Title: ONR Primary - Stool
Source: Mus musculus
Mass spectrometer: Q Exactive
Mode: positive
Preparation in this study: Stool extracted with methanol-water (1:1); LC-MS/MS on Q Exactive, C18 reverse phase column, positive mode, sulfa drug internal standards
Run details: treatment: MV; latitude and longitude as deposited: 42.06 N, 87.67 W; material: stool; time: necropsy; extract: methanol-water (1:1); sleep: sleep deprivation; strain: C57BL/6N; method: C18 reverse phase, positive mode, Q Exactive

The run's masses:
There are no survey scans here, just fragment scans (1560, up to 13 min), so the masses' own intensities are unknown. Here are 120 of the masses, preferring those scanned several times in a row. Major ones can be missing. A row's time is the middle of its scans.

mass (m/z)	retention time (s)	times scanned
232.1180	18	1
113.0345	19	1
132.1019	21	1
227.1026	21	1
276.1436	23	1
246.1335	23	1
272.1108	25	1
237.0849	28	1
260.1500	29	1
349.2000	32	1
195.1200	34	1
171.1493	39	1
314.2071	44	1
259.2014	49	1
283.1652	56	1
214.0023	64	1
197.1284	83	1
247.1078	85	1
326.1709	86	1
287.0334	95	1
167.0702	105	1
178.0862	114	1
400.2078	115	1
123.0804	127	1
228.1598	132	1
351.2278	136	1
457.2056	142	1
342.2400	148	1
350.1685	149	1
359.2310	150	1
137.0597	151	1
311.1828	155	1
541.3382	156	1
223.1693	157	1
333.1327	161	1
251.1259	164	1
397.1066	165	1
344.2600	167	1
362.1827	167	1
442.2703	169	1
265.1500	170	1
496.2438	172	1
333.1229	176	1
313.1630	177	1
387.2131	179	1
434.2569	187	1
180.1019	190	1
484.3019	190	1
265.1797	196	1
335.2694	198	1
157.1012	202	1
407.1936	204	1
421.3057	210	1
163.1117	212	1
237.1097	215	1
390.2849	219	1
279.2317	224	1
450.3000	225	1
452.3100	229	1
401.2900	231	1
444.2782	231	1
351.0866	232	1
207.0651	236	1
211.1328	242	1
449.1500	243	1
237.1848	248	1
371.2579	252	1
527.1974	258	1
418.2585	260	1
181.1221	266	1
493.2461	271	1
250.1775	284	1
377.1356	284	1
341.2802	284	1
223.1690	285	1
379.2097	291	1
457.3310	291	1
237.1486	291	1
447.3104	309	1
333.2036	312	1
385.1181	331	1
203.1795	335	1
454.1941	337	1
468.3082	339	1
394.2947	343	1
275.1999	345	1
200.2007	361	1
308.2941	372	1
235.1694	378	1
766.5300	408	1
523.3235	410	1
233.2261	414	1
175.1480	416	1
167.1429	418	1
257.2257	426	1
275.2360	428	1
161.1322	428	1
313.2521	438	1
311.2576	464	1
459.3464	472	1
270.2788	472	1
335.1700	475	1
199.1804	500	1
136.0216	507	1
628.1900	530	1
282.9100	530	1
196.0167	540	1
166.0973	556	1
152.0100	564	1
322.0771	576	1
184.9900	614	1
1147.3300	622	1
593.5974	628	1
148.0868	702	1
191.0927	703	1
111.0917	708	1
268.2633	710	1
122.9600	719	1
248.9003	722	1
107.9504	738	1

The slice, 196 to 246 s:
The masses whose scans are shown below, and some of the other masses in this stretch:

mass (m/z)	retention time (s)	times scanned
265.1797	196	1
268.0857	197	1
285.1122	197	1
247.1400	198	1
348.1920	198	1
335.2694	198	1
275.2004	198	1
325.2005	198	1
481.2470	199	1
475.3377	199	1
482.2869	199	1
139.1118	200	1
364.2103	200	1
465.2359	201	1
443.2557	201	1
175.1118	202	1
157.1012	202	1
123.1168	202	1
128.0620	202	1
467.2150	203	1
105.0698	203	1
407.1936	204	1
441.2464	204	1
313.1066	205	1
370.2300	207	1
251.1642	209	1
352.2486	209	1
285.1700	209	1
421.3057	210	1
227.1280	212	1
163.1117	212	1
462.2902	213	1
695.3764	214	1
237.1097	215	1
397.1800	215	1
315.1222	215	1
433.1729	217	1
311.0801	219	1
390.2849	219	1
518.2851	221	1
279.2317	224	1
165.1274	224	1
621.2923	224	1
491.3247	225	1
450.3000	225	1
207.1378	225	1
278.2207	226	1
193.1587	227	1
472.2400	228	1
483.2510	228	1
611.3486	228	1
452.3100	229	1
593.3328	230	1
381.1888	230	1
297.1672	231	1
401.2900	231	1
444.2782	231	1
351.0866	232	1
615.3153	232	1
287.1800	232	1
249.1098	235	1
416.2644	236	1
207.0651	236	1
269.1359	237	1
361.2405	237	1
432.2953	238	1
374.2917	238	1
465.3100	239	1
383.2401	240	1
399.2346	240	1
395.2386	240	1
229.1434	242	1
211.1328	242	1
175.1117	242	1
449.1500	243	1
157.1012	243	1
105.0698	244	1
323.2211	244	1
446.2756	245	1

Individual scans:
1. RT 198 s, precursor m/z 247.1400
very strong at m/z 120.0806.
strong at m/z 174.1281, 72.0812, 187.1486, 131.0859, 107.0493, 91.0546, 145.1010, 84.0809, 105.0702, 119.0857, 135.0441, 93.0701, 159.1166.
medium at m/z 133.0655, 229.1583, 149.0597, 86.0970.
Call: Ion formula probably C9H19N4O4+. The call may need more than this one scan.
Annotated peaks: 72.0812 C4H10N+ | 84.0809 C5H10N+ | 86.0970 C5H12N+ | 91.0546 C7H7+ | 93.0701 C7H9+ | 107.0493 C7H7O+ | 120.0806 C8H10N+

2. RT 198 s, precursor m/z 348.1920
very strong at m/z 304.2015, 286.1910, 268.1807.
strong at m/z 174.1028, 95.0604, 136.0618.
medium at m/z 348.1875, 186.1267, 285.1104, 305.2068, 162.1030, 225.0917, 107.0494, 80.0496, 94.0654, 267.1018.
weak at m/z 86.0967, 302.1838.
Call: Ranked ion formulas (unconfirmed): C18H26N3O4+, score 0.77. Top candidate: [M+H]+ of C18H25N3O4. If C18H26N3O4+: assigned product ions: 304.2015 C17H26N3O2+, 286.1910 C17H24N3O+, 268.1807 C17H22N3+, 225.0917 C15H13O2+, 174.1028 C10H12N3+, 162.1030 C9H12N3+, 107.0494 C7H7O+, 95.0604 C5H7N2+, 94.0654 C6H8N+, 80.0496 C5H6N+. Losses from the precursor: CO2 to 304.2015.

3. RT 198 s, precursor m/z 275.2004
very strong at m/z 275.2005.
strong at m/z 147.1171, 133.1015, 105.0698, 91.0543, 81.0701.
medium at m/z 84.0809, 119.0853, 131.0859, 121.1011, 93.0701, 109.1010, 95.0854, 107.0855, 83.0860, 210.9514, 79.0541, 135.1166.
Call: By mass alone: 147.1171 C11H15+, 135.1166 C10H15+, 133.1015 C10H13+, 131.0859 C10H11+, 121.1011 C9H13+, 119.0853 C9H11+, 109.1010 C8H13+, 107.0855 C8H11+, 105.0698 C8H9+, 95.0854 C7H11+, 93.0701 C7H9+, 91.0543 C7H7+, 84.0809 C5H10N+, 83.0860 C6H11+, 81.0701 C6H9+, 79.0541 C6H7+. Commonly read as 91.0543 (benzyl or tropylium), 84.0809 (lysine or pipecolate immonium), though other structures fit.

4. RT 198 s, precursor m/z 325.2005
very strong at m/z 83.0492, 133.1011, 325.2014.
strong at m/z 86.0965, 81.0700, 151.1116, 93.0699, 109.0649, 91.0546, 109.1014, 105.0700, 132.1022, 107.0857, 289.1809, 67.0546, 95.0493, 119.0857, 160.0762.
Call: By mass alone: 151.1116 C10H15O+, 133.1011 C10H13+, 132.1022 C6H14NO2+, 119.0857 C9H11+, 109.1014 C8H13+, 109.0649 C7H9O+, 107.0857 C8H11+, 105.0700 C8H9+, 95.0493 C6H7O+, 93.0699 C7H9+, 91.0546 C7H7+, 86.0965 C5H12N+, 83.0492 C5H7O+, 81.0700 C6H9+, 67.0546 C5H7+. Commonly read as 91.0546 (benzyl or tropylium), 86.0965 (leucine or isoleucine immonium), though other structures fit.

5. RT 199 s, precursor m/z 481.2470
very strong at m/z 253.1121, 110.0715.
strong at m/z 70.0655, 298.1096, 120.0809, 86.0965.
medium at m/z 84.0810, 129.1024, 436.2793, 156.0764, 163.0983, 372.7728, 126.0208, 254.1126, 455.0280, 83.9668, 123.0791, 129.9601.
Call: By mass alone: 156.0764 C6H10N3O2+, 129.1024 C6H13N2O+, 120.0809 C8H10N+, 110.0715 C5H8N3+, 86.0965 C5H12N+, 84.0810 C5H10N+, 70.0655 C4H8N+. Commonly read as 120.0809 (phenylalanine immonium), 110.0715 (histidine immonium), 86.0965 (leucine or isoleucine immonium), though other structures fit.

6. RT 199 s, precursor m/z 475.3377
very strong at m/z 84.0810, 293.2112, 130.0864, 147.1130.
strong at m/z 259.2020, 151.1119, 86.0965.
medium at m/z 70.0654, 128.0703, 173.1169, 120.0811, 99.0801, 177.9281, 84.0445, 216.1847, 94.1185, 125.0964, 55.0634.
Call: By mass alone: 151.1119 C10H15O+, 147.1130 C6H15N2O2+, 130.0864 C6H12NO2+, 125.0964 C8H13O+, 120.0811 C8H10N+, 86.0965 C5H12N+, 84.0810 C5H10N+, 84.0445 C4H6NO+, 70.0654 C4H8N+. Commonly read as 86.0965 (leucine or isoleucine immonium), 84.0810 (lysine or pipecolate immonium), though other structures fit.

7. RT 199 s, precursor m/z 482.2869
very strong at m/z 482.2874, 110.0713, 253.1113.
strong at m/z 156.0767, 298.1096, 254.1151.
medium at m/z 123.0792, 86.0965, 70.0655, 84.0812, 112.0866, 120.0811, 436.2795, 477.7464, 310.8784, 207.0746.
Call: Ion formula probably C24H40N3O7+. This scan alone may not settle the call.
Annotated peaks: 70.0655 C4H8N+ | 84.0812 C5H10N+ | 86.0965 C5H12N+ | 110.0713 C5H8N3+ | 112.0866 C5H10N3+ | 120.0811 C8H10N+ | 123.0792 C6H9N3+• | 156.0767 C6H10N3O2+ | 436.2795 C23H38N3O5+ loss of CH2O2 | 482.2874 C24H40N3O7+ precursor

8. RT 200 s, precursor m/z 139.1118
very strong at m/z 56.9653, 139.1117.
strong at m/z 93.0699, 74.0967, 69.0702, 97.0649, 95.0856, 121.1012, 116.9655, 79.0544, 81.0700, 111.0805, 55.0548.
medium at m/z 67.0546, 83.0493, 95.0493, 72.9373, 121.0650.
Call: Composition C9H15O+; not identified further.
Annotated peaks: 55.0548 C4H7+ loss of C5H8O | 67.0546 C5H7+ loss of C4H8O | 69.0702 C5H9+ loss of C4H6O | 79.0544 C6H7+ loss of C3H8O | 81.0700 C6H9+ loss of C3H6O | 83.0493 C5H7O+ loss of C4H8 | 93.0699 C7H9+ loss of C2H6O | 95.0493 C6H7O+ loss of C3H8 | 95.0856 C7H11+ loss of C2H4O | 97.0649 C6H9O+ loss of C3H6 | 111.0805 C7H11O+ loss of C2H4 | 121.1012 C9H13+ loss of H2O | 139.1117 C9H15O+ precursor
Ranked candidates: Trans,cis-2,6-Nonadienal, CCC=CCCC=CC=O as [M+H]+: 0.06 | 4-Hydroxynonenal, CCCCCC(O)C=CC=O as [M+H-H2O]+: 0.05 | 2-prop-2-enylcyclohexan-1-one, C=CCC1CCCCC1=O as [M+H]+: 0.03 | other: 0.86

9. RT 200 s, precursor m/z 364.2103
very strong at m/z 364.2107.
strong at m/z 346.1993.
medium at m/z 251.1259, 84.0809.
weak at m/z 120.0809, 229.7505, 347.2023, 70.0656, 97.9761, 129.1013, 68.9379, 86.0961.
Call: Likely formula C18H31NO5 ([M+Na]+, ion C18H31NNaO5+).
Annotated peaks: 70.0656 C4H8N+ | 84.0809 C5H10N+ | 86.0961 C5H12N+ | 120.0809 C8H10N+ | 251.1259 C12H20NaO4+ | 346.1993 C18H29NNaO4+ loss of H2O | 364.2107 C18H31NNaO5+ precursor

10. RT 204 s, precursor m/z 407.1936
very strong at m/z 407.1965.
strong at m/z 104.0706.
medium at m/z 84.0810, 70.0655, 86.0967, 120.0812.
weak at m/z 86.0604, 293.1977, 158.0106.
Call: Likely formula C22H28N2O4 ([M+Na]+, ion C22H28N2NaO4+). This ion alone may not settle the call.
Annotated peaks: 70.0655 C4H8N+ | 84.0810 C5H10N+ | 86.0604 C4H8NO+ | 86.0967 C5H12N+ | 104.0706 C4H10NO2+ | 120.0812 C8H10N+ | 293.1977 C18H26N2Na+ | 407.1965 C22H28N2NaO4+ precursor

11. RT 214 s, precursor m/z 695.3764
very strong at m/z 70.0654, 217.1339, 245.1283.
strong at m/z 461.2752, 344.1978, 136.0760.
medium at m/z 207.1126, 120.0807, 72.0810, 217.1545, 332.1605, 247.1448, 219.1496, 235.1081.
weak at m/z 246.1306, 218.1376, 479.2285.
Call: Likely formula C36H50N6O8 ([M+H]+, ion C36H51N6O8+). Likely class: Polypeptides.
Annotated peaks: 70.0654 C4H8N+ | 72.0810 C4H10N+ | 120.0807 C8H10N+ | 136.0760 C8H10NO+ | 207.1126 C11H15N2O2+ | 217.1339 C13H17N2O+ | 217.1545 C10H21N2O3+ | 219.1496 C13H19N2O+ | 235.1081 C12H15N2O3+ | 245.1283 C14H17N2O2+ | 247.1448 C14H19N2O2+ | 332.1605 C17H22N3O4+ | 344.1978 C19H26N3O3+ | 461.2752 C24H37N4O5+
Ranked candidates for C36H50N6O8 [M+H]+: CC(NC(=O)C(N)Cc1ccc(O)cc1)C(=O)N1CCCC1C(=O)NC(Cc1ccccc1)C(=O)NC(C(=O)NC(C(=O)O)C(C)C)C(C)C (in silico): 0.23 | other: 0.77

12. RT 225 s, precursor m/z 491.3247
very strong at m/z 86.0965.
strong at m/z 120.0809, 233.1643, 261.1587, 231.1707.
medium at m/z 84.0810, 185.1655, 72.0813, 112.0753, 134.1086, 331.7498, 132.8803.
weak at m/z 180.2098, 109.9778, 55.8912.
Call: Likely formula C26H42N4O5 ([M+H]+, ion C26H43N4O5+). Likely class: Polypeptides.
Annotated peaks: 72.0813 C4H10N+ | 84.0810 C5H10N+ | 86.0965 C5H12N+ | 112.0753 C6H10NO+ | 120.0809 C8H10N+ | 185.1655 C10H21N2O+ | 231.1707 C11H23N2O3+ | 233.1643 C14H21N2O+ | 261.1587 C15H21N2O2+

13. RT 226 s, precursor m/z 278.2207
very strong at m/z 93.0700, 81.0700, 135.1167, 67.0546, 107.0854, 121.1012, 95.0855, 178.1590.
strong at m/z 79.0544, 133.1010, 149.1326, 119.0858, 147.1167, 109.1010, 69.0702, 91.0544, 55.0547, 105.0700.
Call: By mass alone: 147.1167 C11H15+, 135.1167 C10H15+, 133.1010 C10H13+, 121.1012 C9H13+, 109.1010 C8H13+, 107.0854 C8H11+, 95.0855 C7H11+, 81.0700 C6H9+, 69.0702 C5H9+, 67.0546 C5H7+, 55.0547 C4H7+.

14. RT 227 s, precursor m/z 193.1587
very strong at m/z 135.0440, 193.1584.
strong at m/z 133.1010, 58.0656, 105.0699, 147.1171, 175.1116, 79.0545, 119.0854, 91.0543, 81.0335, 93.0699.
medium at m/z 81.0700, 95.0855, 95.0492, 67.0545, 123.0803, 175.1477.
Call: Composition C13H21O+; not identified further.
Annotated peaks: 67.0545 C5H7+ | 79.0545 C6H7+ | 81.0335 C5H5O+ | 81.0700 C6H9+ | 91.0543 C7H7+ | 93.0699 C7H9+ | 95.0492 C6H7O+ loss of C7H14 | 95.0855 C7H11+ loss of C6H10O | 105.0699 C8H9+ loss of C5H12O | 119.0854 C9H11+ loss of C4H10O | 123.0803 C8H11O+ loss of C5H10 | 133.1010 C10H13+ loss of C3H8O | 147.1171 C11H15+ loss of C2H6O | 175.1477 C13H19+ loss of H2O | 193.1584 C13H21O+ precursor

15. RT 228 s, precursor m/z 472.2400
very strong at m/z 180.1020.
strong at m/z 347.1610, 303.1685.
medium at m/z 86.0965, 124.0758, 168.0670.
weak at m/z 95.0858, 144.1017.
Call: Ion formula probably C20H34N5O8+. The call may need more than this one scan.
Annotated peaks: 86.0965 C5H12N+ | 124.0758 C7H10NO+ | 180.1020 C10H14NO2+ | 347.1610 C18H23N2O5+

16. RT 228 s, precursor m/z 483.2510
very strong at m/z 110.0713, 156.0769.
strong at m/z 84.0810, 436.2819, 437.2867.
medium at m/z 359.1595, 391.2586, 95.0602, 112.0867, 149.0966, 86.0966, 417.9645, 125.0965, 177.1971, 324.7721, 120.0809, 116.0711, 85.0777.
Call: By mass alone: 156.0769 C6H10N3O2+, 149.0966 C10H13O+, 125.0965 C8H13O+, 120.0809 C8H10N+, 116.0711 C5H10NO2+, 112.0867 C5H10N3+, 110.0713 C5H8N3+, 95.0602 C5H7N2+, 86.0966 C5H12N+, 84.0810 C5H10N+. Commonly read as 110.0713 (histidine immonium), 84.0810 (lysine or pipecolate immonium), though other structures fit.

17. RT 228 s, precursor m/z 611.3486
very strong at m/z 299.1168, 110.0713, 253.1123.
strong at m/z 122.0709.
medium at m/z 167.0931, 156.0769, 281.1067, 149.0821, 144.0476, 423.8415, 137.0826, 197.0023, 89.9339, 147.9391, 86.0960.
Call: By mass alone: 156.0769 C6H10N3O2+, 149.0821 C7H9N4+, 122.0709 C6H8N3+, 110.0713 C5H8N3+. Commonly read as 110.0713 (histidine immonium), though other structures fit.

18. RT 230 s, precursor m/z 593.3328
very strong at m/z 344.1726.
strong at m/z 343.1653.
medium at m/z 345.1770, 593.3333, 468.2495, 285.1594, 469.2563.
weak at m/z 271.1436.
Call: Likely formula C33H44N4O6 ([M+H]+, ion C33H45N4O6+).
Annotated peaks: 285.1594 C17H21N2O2+ | 343.1653 C19H23N2O4+ | 344.1726 C19H24N2O4+• | 468.2495 C26H34N3O5+ | 593.3333 C33H45N4O6+ precursor
Ranked candidates for C33H44N4O6 [M+H]+: CCC1=C(C)C(Cc2[nH]c(C=C3N=C(CC4NC(=O)C(C)C4CC)C(C)=C3CCC(=O)O)c(CCC(=O)O)c2C)NC1=O (in silico): 0.16 | other: 0.84

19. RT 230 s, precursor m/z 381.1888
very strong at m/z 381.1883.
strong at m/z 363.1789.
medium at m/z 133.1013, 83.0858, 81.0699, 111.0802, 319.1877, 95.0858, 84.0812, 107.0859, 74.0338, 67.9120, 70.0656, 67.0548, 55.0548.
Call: Ranked ion formulas (unconfirmed): C19H24F3N4O+, score 0.42. Losses from the precursor: H2O to 363.1789. By mass alone: 133.1013 C10H13+, 107.0859 C8H11+, 95.0858 C7H11+, 84.0812 C5H10N+, 83.0858 C6H11+, 81.0699 C6H9+, 70.0656 C4H8N+, 67.0548 C5H7+, 55.0548 C4H7+. Commonly read as 84.0812 (lysine or pipecolate immonium), 70.0656 (proline immonium), though other structures fit.

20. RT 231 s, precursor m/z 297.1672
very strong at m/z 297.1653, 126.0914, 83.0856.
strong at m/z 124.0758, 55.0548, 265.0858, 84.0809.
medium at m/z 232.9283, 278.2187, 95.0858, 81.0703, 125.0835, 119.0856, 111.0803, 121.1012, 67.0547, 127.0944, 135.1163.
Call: By mass alone: 135.1163 C10H15+, 126.0914 C7H12NO+, 124.0758 C7H10NO+, 121.1012 C9H13+, 119.0856 C9H11+, 111.0803 C7H11O+, 95.0858 C7H11+, 84.0809 C5H10N+, 83.0856 C6H11+, 81.0703 C6H9+, 67.0547 C5H7+, 55.0548 C4H7+. Commonly read as 84.0809 (lysine or pipecolate immonium), though other structures fit.

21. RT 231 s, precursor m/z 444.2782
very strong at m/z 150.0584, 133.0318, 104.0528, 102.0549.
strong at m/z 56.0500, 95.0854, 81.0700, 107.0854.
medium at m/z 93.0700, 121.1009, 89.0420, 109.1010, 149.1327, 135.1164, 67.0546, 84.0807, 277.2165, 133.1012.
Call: Ranked ion formulas (unconfirmed): C23H42NO5S+, score 0.56. If C23H42NO5S+: peaks explained: 277.2165 C18H29O2+, 150.0584 C5H12NO2S+, 149.1327 C11H17+, 135.1164 C10H15+, 133.1012 C10H13+, 133.0318 C5H9O2S+, 121.1009 C9H13+, 109.1010 C8H13+, 107.0854 C8H11+, 104.0528 C4H10NS+, 102.0549 C4H8NO2+, 95.0854 C7H11+, 93.0700 C7H9+, 89.0420 C4H9S+, 84.0807 C5H10N+, 81.0700 C6H9+, 67.0546 C5H7+, 56.0500 C3H6N+.

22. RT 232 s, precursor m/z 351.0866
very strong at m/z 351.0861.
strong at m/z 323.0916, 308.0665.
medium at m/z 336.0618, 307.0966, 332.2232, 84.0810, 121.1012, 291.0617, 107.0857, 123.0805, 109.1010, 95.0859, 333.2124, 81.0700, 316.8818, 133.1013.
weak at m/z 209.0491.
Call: Losses from the precursor: CO to 323.0916, CO2 to 307.0966. By mass alone: 133.1013 C10H13+, 123.0805 C8H11O+, 121.1012 C9H13+, 109.1010 C8H13+, 107.0857 C8H11+, 95.0859 C7H11+, 84.0810 C5H10N+, 81.0700 C6H9+. Commonly read as 84.0810 (lysine or pipecolate immonium), though other structures fit.

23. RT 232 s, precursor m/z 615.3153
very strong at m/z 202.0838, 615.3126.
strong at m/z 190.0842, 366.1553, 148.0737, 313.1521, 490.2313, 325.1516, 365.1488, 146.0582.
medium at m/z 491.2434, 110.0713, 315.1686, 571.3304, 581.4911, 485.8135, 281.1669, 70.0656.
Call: Comes out with scan 18, and the two masses fit one molecule, C33H44N4O6, as [M+H]+ there and [M+Na]+ here. [M+Na]+ of C33H44N4O6; best candidate, uncertain: Urobilinogen, CCC1=C(C)C(Cc2[nH]c(Cc3[nH]c(CC4NC(=O)C(C)=C4CC)c(C)c3CCC(=O)O)c(CCC(=O)O)c2C)NC1=O. Likely class: Tetrapyrroles and derivatives.
Annotated peaks: 70.0656 C4H8N+ | 110.0713 C5H8N3+ | 146.0582 C7H9NNaO+ | 148.0737 C7H11NNaO+ | 190.0842 C9H13NNaO2+ | 202.0838 C10H13NNaO2+ | 313.1521 C16H22N2NaO3+ | 315.1686 C16H24N2NaO3+ | 365.1488 C21H21N2O4+ | 366.1553 C19H23N2NaO4+• | 490.2313 C26H33N3NaO5+ | 615.3126 C33H44N4NaO6+ precursor
Ranked candidates for C33H44N4O6 [M+Na]+: Urobilinogen, CCC1=C(C)C(Cc2[nH]c(Cc3[nH]c(CC4NC(=O)C(C)=C4CC)c(C)c3CCC(=O)O)c(CCC(=O)O)c2C)NC1=O: 0.69 | CCC1=C(C)C(Cc2[nH]c(Cc3[nH]c(CC4NC(=O)C(CC)=C4C)c(C)c3CCC(=O)O)c(CCC(=O)O)c2C)NC1=O: 0.08 | other: 0.23

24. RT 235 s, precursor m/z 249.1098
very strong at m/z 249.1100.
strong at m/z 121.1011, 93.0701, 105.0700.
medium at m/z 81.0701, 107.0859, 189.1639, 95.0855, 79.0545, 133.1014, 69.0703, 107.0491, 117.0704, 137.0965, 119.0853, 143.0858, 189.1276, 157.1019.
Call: By mass alone: 137.0965 C9H13O+, 133.1014 C10H13+, 121.1011 C9H13+, 119.0853 C9H11+, 107.0859 C8H11+, 107.0491 C7H7O+, 105.0700 C8H9+, 95.0855 C7H11+, 93.0701 C7H9+, 81.0701 C6H9+, 79.0545 C6H7+, 69.0703 C5H9+.

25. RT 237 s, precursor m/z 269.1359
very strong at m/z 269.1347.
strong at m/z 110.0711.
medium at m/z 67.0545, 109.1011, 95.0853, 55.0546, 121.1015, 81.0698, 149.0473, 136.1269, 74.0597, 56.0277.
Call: Ion formula probably C12H22NaO5+. This ion alone may not settle the call.
Annotated peaks: 55.0546 C4H7+ | 67.0545 C5H7+ | 81.0698 C6H9+ | 95.0853 C7H11+ | 109.1011 C8H13+ | 121.1015 C9H13+ | 269.1347 C12H22NaO5+ precursor

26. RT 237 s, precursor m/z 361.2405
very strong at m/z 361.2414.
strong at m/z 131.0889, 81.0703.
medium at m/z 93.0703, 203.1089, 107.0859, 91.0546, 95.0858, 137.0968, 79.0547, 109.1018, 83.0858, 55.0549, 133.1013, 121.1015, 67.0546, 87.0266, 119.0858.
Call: Formula only (level 4): C19H36O4S, [M+H]+.
Annotated peaks: 55.0549 C4H7+ | 67.0546 C5H7+ | 79.0547 C6H7+ | 81.0703 C6H9+ | 83.0858 C6H11+ | 87.0266 C4H7S+ | 91.0546 C7H7+ | 93.0703 C7H9+ | 95.0858 C7H11+ | 107.0859 C8H11+ | 109.1018 C8H13+ | 119.0858 C9H11+ | 121.1015 C9H13+ | 131.0889 C7H15S+ | 133.1013 C10H13+ | 137.0968 C9H13O+ | 361.2414 C19H37O4S+ precursor

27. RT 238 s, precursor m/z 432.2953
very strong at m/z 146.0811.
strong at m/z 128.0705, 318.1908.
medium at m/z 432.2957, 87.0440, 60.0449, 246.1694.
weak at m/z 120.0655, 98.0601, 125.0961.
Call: Ion formula probably C22H42NO7+. This scan alone may not settle the call.
Annotated peaks: 60.0449 C2H6NO+ | 87.0440 C4H7O2+ | 128.0705 C6H10NO2+ | 146.0811 C6H12NO3+ | 246.1694 C12H24NO4+ | 318.1908 C15H28NO6+ | 432.2957 C22H42NO7+ precursor

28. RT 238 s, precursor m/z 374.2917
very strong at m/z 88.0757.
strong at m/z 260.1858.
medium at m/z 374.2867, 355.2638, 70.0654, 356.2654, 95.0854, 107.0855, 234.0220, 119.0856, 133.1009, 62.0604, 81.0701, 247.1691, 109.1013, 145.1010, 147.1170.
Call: By mass alone: 133.1009 C10H13+, 119.0856 C9H11+, 107.0855 C8H11+, 95.0854 C7H11+, 88.0757 C4H10NO+, 70.0654 C4H8N+, 62.0604 C2H8NO+.

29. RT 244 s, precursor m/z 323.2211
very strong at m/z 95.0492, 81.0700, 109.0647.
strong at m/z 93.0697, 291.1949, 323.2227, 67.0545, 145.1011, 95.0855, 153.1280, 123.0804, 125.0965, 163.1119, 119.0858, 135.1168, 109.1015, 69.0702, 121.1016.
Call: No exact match. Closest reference: FA 18:3;O2 ([M+H-H2O]+ 293.2111), shifted by +30.0106 (+CH2O). Ion formula C19H31O4+. The link is tentative.
Annotated peaks: 67.0545 C5H7+ | 69.0702 C5H9+ | 81.0700 C6H9+ | 93.0697 C7H9+ | 95.0492 C6H7O+ | 95.0855 C7H11+ | 109.0647 C7H9O+ | 109.1015 C8H13+ | 119.0858 C9H11+ | 121.1016 C9H13+ | 123.0804 C8H11O+ | 125.0965 C8H13O+ | 135.1168 C10H15+ | 145.1011 C11H13+ | 163.1119 C11H15O+ | 323.2227 C19H31O4+ precursor

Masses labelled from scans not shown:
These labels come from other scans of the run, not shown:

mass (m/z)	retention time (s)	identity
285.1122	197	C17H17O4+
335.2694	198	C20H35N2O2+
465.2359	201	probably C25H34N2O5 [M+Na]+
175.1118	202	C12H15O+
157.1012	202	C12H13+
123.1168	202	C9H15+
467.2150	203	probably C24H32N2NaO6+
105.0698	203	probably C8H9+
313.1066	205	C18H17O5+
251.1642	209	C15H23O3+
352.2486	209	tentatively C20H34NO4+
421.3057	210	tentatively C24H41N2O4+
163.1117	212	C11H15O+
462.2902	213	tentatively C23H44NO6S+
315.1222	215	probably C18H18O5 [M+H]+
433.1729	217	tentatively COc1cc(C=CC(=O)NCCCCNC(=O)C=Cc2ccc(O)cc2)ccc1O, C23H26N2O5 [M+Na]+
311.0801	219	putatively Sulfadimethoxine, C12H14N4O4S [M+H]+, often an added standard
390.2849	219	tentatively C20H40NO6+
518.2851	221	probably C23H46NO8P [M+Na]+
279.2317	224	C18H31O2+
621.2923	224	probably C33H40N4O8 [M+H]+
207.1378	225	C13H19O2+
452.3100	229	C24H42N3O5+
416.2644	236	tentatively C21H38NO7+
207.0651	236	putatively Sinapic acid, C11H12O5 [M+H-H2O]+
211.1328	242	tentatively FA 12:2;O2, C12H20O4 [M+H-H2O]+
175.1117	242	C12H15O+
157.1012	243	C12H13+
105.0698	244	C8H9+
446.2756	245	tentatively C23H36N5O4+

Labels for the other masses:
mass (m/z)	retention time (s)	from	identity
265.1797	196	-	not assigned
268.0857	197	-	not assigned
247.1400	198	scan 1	tentatively C9H19N4O4+
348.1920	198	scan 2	not assigned
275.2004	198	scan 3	not assigned
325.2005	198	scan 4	not assigned
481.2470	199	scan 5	not assigned
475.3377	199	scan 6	not assigned
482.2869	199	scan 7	tentatively C24H40N3O7+
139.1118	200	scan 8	C9H15O+
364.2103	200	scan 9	probably C18H31NO5 [M+Na]+
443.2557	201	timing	probably [M+H]+ of the molecule that gives 465.2359 (C25H34N2O5)
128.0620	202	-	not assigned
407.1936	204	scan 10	probably C22H28N2O4 [M+Na]+
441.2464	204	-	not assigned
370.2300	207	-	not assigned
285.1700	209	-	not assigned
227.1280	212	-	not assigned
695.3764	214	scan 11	probably C36H50N6O8 [M+H]+
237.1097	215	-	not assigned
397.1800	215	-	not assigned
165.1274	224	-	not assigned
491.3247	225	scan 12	probably C26H42N4O5 [M+H]+
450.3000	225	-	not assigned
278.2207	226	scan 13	not assigned
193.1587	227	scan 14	C13H21O+
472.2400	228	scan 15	tentatively C20H34N5O8+
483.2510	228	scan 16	not assigned
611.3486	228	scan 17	not assigned
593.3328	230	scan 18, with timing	probably [M+H]+ of the molecule that gives 615.3153 (tentatively Urobilinogen)
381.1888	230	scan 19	not assigned
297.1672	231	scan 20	not assigned
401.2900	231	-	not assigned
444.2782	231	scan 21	not assigned
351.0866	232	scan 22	not assigned
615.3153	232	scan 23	tentatively Urobilinogen, C33H44N4O6 [M+Na]+
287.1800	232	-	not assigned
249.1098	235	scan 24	not assigned
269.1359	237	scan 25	tentatively C12H22NaO5+
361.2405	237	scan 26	probably C19H36O4S [M+H]+
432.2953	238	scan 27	tentatively C22H42NO7+
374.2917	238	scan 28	not assigned
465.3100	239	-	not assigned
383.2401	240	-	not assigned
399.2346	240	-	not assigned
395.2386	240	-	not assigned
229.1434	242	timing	probably [M+H]+ of the molecule that gives 211.1328 (tentatively FA 12:2;O2)
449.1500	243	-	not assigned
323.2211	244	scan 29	C19H31O4+

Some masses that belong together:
- At 201 s, 2 masses probably come from one molecule, C25H34N2O5: 465.2359 [M+Na]+ and 443.2557 [M+H]+.
- At 232 s, 2 masses probably come from one molecule, tentatively Urobilinogen (C33H44N4O6): 615.3153 [M+Na]+ and 593.3328 [M+H]+.
- At 242 s, 2 masses probably come from one molecule, tentatively FA 12:2;O2 (C12H20O4): 211.1328 [M+H-H2O]+ and 229.1434 [M+H]+.